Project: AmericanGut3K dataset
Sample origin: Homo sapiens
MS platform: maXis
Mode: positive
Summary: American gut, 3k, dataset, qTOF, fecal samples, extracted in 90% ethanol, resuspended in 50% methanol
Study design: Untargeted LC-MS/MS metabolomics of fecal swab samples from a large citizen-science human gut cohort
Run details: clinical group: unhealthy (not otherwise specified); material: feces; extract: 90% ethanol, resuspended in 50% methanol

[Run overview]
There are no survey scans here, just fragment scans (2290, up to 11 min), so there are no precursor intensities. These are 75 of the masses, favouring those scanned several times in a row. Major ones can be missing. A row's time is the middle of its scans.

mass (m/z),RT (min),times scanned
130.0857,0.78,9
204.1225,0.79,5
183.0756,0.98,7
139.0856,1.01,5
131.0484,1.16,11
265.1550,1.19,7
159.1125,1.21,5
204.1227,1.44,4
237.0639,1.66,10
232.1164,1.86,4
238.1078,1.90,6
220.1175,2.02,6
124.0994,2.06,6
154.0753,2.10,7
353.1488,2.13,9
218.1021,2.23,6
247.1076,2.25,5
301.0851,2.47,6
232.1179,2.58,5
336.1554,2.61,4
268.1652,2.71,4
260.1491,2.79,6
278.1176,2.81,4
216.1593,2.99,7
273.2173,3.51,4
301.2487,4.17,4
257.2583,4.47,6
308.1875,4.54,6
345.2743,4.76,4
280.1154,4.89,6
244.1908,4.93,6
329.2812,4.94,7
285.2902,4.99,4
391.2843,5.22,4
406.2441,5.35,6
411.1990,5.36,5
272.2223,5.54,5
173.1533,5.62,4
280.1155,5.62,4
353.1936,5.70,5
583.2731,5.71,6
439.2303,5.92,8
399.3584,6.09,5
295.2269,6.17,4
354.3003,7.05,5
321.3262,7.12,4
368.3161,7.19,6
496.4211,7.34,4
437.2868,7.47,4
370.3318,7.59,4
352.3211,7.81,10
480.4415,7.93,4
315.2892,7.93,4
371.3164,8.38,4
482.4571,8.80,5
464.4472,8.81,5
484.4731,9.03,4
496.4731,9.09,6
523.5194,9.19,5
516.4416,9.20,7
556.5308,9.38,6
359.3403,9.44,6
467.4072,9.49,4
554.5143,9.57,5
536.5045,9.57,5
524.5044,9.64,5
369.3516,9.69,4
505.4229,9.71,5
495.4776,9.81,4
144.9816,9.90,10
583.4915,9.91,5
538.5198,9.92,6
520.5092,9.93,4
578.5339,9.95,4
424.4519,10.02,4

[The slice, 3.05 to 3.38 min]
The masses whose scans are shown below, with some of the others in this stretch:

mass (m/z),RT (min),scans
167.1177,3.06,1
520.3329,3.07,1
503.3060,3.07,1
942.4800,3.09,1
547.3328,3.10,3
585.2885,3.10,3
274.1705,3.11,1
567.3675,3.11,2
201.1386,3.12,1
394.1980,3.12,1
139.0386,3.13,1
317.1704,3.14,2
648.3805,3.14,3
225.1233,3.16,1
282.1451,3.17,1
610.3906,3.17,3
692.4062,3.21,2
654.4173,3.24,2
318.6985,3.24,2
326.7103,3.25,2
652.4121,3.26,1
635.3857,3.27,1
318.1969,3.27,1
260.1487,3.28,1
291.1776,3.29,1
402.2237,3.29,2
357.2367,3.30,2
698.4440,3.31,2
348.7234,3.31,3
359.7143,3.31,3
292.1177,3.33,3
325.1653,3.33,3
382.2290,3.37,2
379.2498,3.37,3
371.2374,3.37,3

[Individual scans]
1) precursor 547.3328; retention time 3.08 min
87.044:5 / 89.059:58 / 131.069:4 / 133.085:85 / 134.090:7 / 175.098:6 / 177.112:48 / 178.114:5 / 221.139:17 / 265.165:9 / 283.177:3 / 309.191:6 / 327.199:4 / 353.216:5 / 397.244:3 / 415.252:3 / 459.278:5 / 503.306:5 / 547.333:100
The ion is C24H51O13+.
Peaks:
- 87.044 C4H7O2+
- 89.059 C4H9O2+
- 131.069 C6H11O3+
- 133.085 C6H13O3+
- 177.112 C8H17O4+
- 265.165 C12H25O6+
- 309.191 C14H29O7+
- 327.199 C14H31O8+
- 353.216 C16H33O8+
- 459.278 C20H43O11+ (loss of C4H8O2)
- 503.306 C22H47O12+ (loss of C2H4O)
- 547.333 C24H51O13+ (precursor)

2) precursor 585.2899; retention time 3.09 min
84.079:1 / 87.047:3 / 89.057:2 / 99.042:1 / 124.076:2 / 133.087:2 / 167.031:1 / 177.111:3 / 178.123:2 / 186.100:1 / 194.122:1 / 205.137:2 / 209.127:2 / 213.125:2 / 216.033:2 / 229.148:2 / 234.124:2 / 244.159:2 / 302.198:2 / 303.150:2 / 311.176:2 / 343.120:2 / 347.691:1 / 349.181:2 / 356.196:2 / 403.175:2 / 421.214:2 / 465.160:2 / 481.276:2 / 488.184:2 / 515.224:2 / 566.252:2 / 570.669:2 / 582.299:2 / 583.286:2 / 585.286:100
Ion formula probably C24H50KO13+. A better scan would help confirm this.

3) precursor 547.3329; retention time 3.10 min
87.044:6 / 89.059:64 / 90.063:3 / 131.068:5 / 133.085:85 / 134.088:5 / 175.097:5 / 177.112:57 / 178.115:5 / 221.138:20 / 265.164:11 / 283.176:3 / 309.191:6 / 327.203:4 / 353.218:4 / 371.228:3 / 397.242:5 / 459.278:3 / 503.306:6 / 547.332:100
The ion is C24H51O13+.
Peaks:
- 87.044 C4H7O2+
- 89.059 C4H9O2+
- 133.085 C6H13O3+
- 175.097 C8H15O4+
- 177.112 C8H17O4+
- 221.138 C10H21O5+
- 265.164 C12H25O6+
- 309.191 C14H29O7+
- 397.242 C18H37O9+
- 503.306 C22H47O12+ (loss of C2H4O)
- 547.332 C24H51O13+ (precursor)

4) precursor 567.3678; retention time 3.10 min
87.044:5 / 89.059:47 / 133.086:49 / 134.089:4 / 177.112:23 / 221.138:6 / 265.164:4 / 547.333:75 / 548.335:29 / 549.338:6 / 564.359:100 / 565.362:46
By mass alone: 133.086 C6H13O3+, 89.059 C4H9O2+. No confident formula. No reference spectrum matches.

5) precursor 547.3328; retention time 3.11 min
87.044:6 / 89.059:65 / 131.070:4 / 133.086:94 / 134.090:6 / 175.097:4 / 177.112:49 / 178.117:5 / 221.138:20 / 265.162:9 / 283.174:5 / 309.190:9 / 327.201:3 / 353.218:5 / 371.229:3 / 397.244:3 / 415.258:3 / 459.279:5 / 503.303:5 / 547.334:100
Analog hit: decaethylene glycol | OCCOCCOCCOCCOCCOCCOCCOCCOCCOCCO | [M+H]+ | delta +88.0524 | +C4H8O2. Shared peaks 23, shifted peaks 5. That gives C24H50O13 ([M+H]+).
Peaks:
- 87.044 C4H7O2+
- 89.059 C4H9O2+
- 131.070 C6H11O3+
- 133.086 C6H13O3+
- 177.112 C8H17O4+
- 221.138 C10H21O5+
- 283.174 C12H27O7+
- 309.190 C14H29O7+
- 327.201 C14H31O8+
- 459.279 C20H43O11+ (loss of C4H8O2)
- 503.303 C22H47O12+ (loss of C2H4O)
- 547.334 C24H51O13+ (precursor)

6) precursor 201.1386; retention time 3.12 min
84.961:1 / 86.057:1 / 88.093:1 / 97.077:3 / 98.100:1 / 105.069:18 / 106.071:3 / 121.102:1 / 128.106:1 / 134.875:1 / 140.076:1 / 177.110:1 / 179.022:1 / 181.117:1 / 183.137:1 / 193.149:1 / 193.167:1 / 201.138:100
By mass alone: 105.069 C8H9+. Ranked ion formulas (unconfirmed): C13H17N2+ 0.13. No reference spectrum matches.

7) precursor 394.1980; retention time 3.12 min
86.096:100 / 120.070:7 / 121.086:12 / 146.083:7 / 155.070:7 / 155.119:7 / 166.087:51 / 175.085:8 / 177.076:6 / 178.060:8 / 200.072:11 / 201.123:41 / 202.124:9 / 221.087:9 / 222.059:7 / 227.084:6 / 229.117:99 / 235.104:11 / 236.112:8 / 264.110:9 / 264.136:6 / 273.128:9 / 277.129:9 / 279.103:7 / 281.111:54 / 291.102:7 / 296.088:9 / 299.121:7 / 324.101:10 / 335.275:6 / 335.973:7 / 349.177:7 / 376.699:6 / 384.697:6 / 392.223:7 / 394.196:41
Likely formula C19H27N3O6 ([M+H]+, ion C19H28N3O6+).
Ranked candidates for C19H27N3O6 [M+H]+:
- Ile-Asp-Phe, CCC(C)C(N)C(=O)NC(CC(=O)O)C(=O)NC(Cc1ccccc1)C(=O)O (0.07)
- Leu-Asp-Phe, CC(C)CC(N)C(=O)NC(CC(=O)O)C(=O)NC(Cc1ccccc1)C(=O)O (0.07)
- not listed (0.86)
Peaks:
- 86.096 C5H12N+
- 121.086 C5H13O3+
- 155.070 C8H11O3+
- 166.087 C9H12NO2+
- 175.085 C10H11N2O+
- 178.060 C8H8N3O2+
- 201.123 C9H17N2O3+
- 229.117 C10H17N2O4+
- 236.112 C9H18NO6+
- 264.136 C18H18NO+
- 281.111 C13H17N2O5+
- 296.088 C12H14N3O6+ (loss of C7H14)
- 394.196 C19H28N3O6+ (precursor)

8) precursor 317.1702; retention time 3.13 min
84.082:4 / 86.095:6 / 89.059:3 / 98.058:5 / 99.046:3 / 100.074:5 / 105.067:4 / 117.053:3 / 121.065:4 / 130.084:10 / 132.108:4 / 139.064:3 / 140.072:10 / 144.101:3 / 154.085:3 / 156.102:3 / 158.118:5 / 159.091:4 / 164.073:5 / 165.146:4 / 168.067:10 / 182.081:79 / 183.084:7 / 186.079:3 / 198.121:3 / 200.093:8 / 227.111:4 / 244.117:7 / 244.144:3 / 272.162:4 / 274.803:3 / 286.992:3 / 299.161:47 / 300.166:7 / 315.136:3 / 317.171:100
Likely formula C14H24N2O6 ([M+H]+, ion C14H25N2O6+). A better scan would help confirm this.
Peaks:
- 121.065 C8H9O+
- 144.101 C7H14NO2+
- 159.091 C10H11N2+
- 168.067 C11H8N2+•
- 182.081 C9H12NO3+
- 200.093 C12H12N2O+•
- 244.117 C11H18NO5+ (loss of C3H7NO)
- 317.171 C14H25N2O6+ (precursor)

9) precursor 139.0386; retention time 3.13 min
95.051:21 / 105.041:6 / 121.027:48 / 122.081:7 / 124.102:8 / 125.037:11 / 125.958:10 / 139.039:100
Neutral losses: H2O to 121.027. No confident formula. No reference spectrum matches.

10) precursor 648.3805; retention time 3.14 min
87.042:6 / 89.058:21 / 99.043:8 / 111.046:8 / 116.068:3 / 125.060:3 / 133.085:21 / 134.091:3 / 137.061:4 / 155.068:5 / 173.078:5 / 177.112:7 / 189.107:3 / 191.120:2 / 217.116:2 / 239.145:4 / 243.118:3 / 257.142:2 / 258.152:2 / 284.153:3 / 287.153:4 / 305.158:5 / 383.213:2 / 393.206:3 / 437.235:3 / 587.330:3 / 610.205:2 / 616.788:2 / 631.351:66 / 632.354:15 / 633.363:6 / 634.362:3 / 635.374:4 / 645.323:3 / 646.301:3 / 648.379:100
Ion formula probably C28H58NO15+. This ion alone may not settle the call.
Peaks:
- 89.058 C4H9O2+
- 99.043 C5H7O2+
- 125.060 C7H9O2+
- 133.085 C6H13O3+
- 177.112 C8H17O4+
- 305.158 C14H25O7+
- 631.351 C28H55O15+ (loss of NH3)
- 648.379 C28H58NO15+ (precursor)

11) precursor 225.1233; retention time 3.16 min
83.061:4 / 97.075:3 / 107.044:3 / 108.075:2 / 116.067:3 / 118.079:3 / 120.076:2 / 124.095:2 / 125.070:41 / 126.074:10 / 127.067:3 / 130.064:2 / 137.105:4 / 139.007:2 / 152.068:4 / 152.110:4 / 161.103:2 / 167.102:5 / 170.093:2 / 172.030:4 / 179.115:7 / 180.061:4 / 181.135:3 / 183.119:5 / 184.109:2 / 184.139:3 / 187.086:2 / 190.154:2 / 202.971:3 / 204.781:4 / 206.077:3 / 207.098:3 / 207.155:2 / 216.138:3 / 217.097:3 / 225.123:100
Ion formula probably C11H17N2O3+.
Peaks:
- 83.061 C4H7N2+
- 107.044 C2H7N2O3+
- 125.070 C6H9N2O+
- 130.064 C9H8N+
- 225.123 C11H17N2O3+ (precursor)

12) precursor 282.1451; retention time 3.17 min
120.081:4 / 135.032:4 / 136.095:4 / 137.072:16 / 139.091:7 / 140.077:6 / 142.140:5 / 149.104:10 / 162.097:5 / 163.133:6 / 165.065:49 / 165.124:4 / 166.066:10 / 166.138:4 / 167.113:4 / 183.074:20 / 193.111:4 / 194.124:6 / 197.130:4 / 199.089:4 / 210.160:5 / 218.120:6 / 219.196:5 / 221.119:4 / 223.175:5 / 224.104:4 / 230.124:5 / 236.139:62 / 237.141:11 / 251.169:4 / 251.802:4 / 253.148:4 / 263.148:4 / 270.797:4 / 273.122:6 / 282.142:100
Neutral losses: CH2O2 to 236.139. By mass alone: 163.133 C8H19O3+, 120.081 C8H10N+. No confident formula. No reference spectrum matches.

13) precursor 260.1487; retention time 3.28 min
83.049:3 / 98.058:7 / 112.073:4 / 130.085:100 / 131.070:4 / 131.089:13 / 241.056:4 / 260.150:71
Ranked ion formulas (unconfirmed): C12H22NO5+ 0.63. The first would be C12H21NO5 as [M+H]+. Under C12H22NO5+: fragment formulas: 131.070 C6H11O3+, 130.085 C6H12NO2+. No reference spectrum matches.

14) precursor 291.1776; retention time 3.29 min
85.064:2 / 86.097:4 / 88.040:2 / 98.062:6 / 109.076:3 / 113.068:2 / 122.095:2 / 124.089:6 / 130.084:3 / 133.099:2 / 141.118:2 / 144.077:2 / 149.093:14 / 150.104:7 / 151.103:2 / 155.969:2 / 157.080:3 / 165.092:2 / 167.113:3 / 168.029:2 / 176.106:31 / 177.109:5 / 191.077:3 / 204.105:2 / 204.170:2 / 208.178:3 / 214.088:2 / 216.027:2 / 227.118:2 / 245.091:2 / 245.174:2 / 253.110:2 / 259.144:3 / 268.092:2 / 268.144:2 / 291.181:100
By mass alone: 109.076 C6H9N2+, 86.097 C5H12N+, 85.064 C5H9O+. No confident formula. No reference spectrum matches.

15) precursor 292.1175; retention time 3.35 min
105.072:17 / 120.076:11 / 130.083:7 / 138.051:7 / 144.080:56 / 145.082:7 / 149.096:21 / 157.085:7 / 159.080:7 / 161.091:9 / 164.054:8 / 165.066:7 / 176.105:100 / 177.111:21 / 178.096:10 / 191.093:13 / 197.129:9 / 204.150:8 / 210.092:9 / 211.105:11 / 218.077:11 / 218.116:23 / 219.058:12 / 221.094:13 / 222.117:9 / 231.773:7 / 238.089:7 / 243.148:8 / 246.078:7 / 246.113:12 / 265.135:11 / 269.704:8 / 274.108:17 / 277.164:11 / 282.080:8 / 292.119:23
Ion formula probably C15H18NO5+.

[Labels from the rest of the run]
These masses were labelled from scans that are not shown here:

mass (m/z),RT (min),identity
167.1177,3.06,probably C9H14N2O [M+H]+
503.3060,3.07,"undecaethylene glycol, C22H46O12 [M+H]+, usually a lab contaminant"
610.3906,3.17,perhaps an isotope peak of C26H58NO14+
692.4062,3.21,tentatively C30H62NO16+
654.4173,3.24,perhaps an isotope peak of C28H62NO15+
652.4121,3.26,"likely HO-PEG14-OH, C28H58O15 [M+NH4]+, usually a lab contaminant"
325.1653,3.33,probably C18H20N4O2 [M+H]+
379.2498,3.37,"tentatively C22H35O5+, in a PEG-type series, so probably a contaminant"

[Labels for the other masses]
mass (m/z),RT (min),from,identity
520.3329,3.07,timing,"probably [M+NH4]+ of the molecule that gives 503.3060 (undecaethylene glycol), usually a lab contaminant"
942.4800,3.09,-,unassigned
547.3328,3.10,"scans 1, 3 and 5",probably C24H50O13 [M+H]+
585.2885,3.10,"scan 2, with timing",probably [M+K]+ of the molecule that gives 547.3328 (C24H50O13)
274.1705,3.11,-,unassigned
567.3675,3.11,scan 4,unassigned
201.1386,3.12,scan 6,unassigned
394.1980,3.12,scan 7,probably C19H27N3O6 [M+H]+
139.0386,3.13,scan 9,unassigned
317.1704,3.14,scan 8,probably C14H24N2O6 [M+H]+
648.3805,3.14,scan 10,tentatively C28H58NO15+
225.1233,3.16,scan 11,tentatively C11H17N2O3+
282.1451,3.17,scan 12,unassigned
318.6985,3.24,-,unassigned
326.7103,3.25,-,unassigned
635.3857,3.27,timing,"probably [M+H]+ of the molecule that gives 652.4121 (likely HO-PEG14-OH), usually a lab contaminant"
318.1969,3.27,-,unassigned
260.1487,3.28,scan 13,unassigned
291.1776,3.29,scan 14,unassigned
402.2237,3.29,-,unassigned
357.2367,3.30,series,"probably an ethoxylated polymer, one of a series with steps of C2H4O"
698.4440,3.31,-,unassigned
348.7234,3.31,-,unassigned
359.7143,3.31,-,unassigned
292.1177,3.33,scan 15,tentatively C15H18NO5+
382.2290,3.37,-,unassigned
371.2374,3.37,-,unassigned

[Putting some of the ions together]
- At 3.07 min, 2 masses probably come from one molecule, undecaethylene glycol (C22H46O12), usually a lab contaminant: 503.3060 [M+H]+ and 520.3329 [M+NH4]+.
- At 3.10 min, 2 masses probably come from one molecule, C24H50O13: 547.3328 [M+H]+ and 585.2885 [M+K]+.
- At 3.26 min, 2 masses probably come from one molecule, likely HO-PEG14-OH (C28H58O15), usually a lab contaminant: 652.4121 [M+NH4]+ and 635.3857 [M+H]+.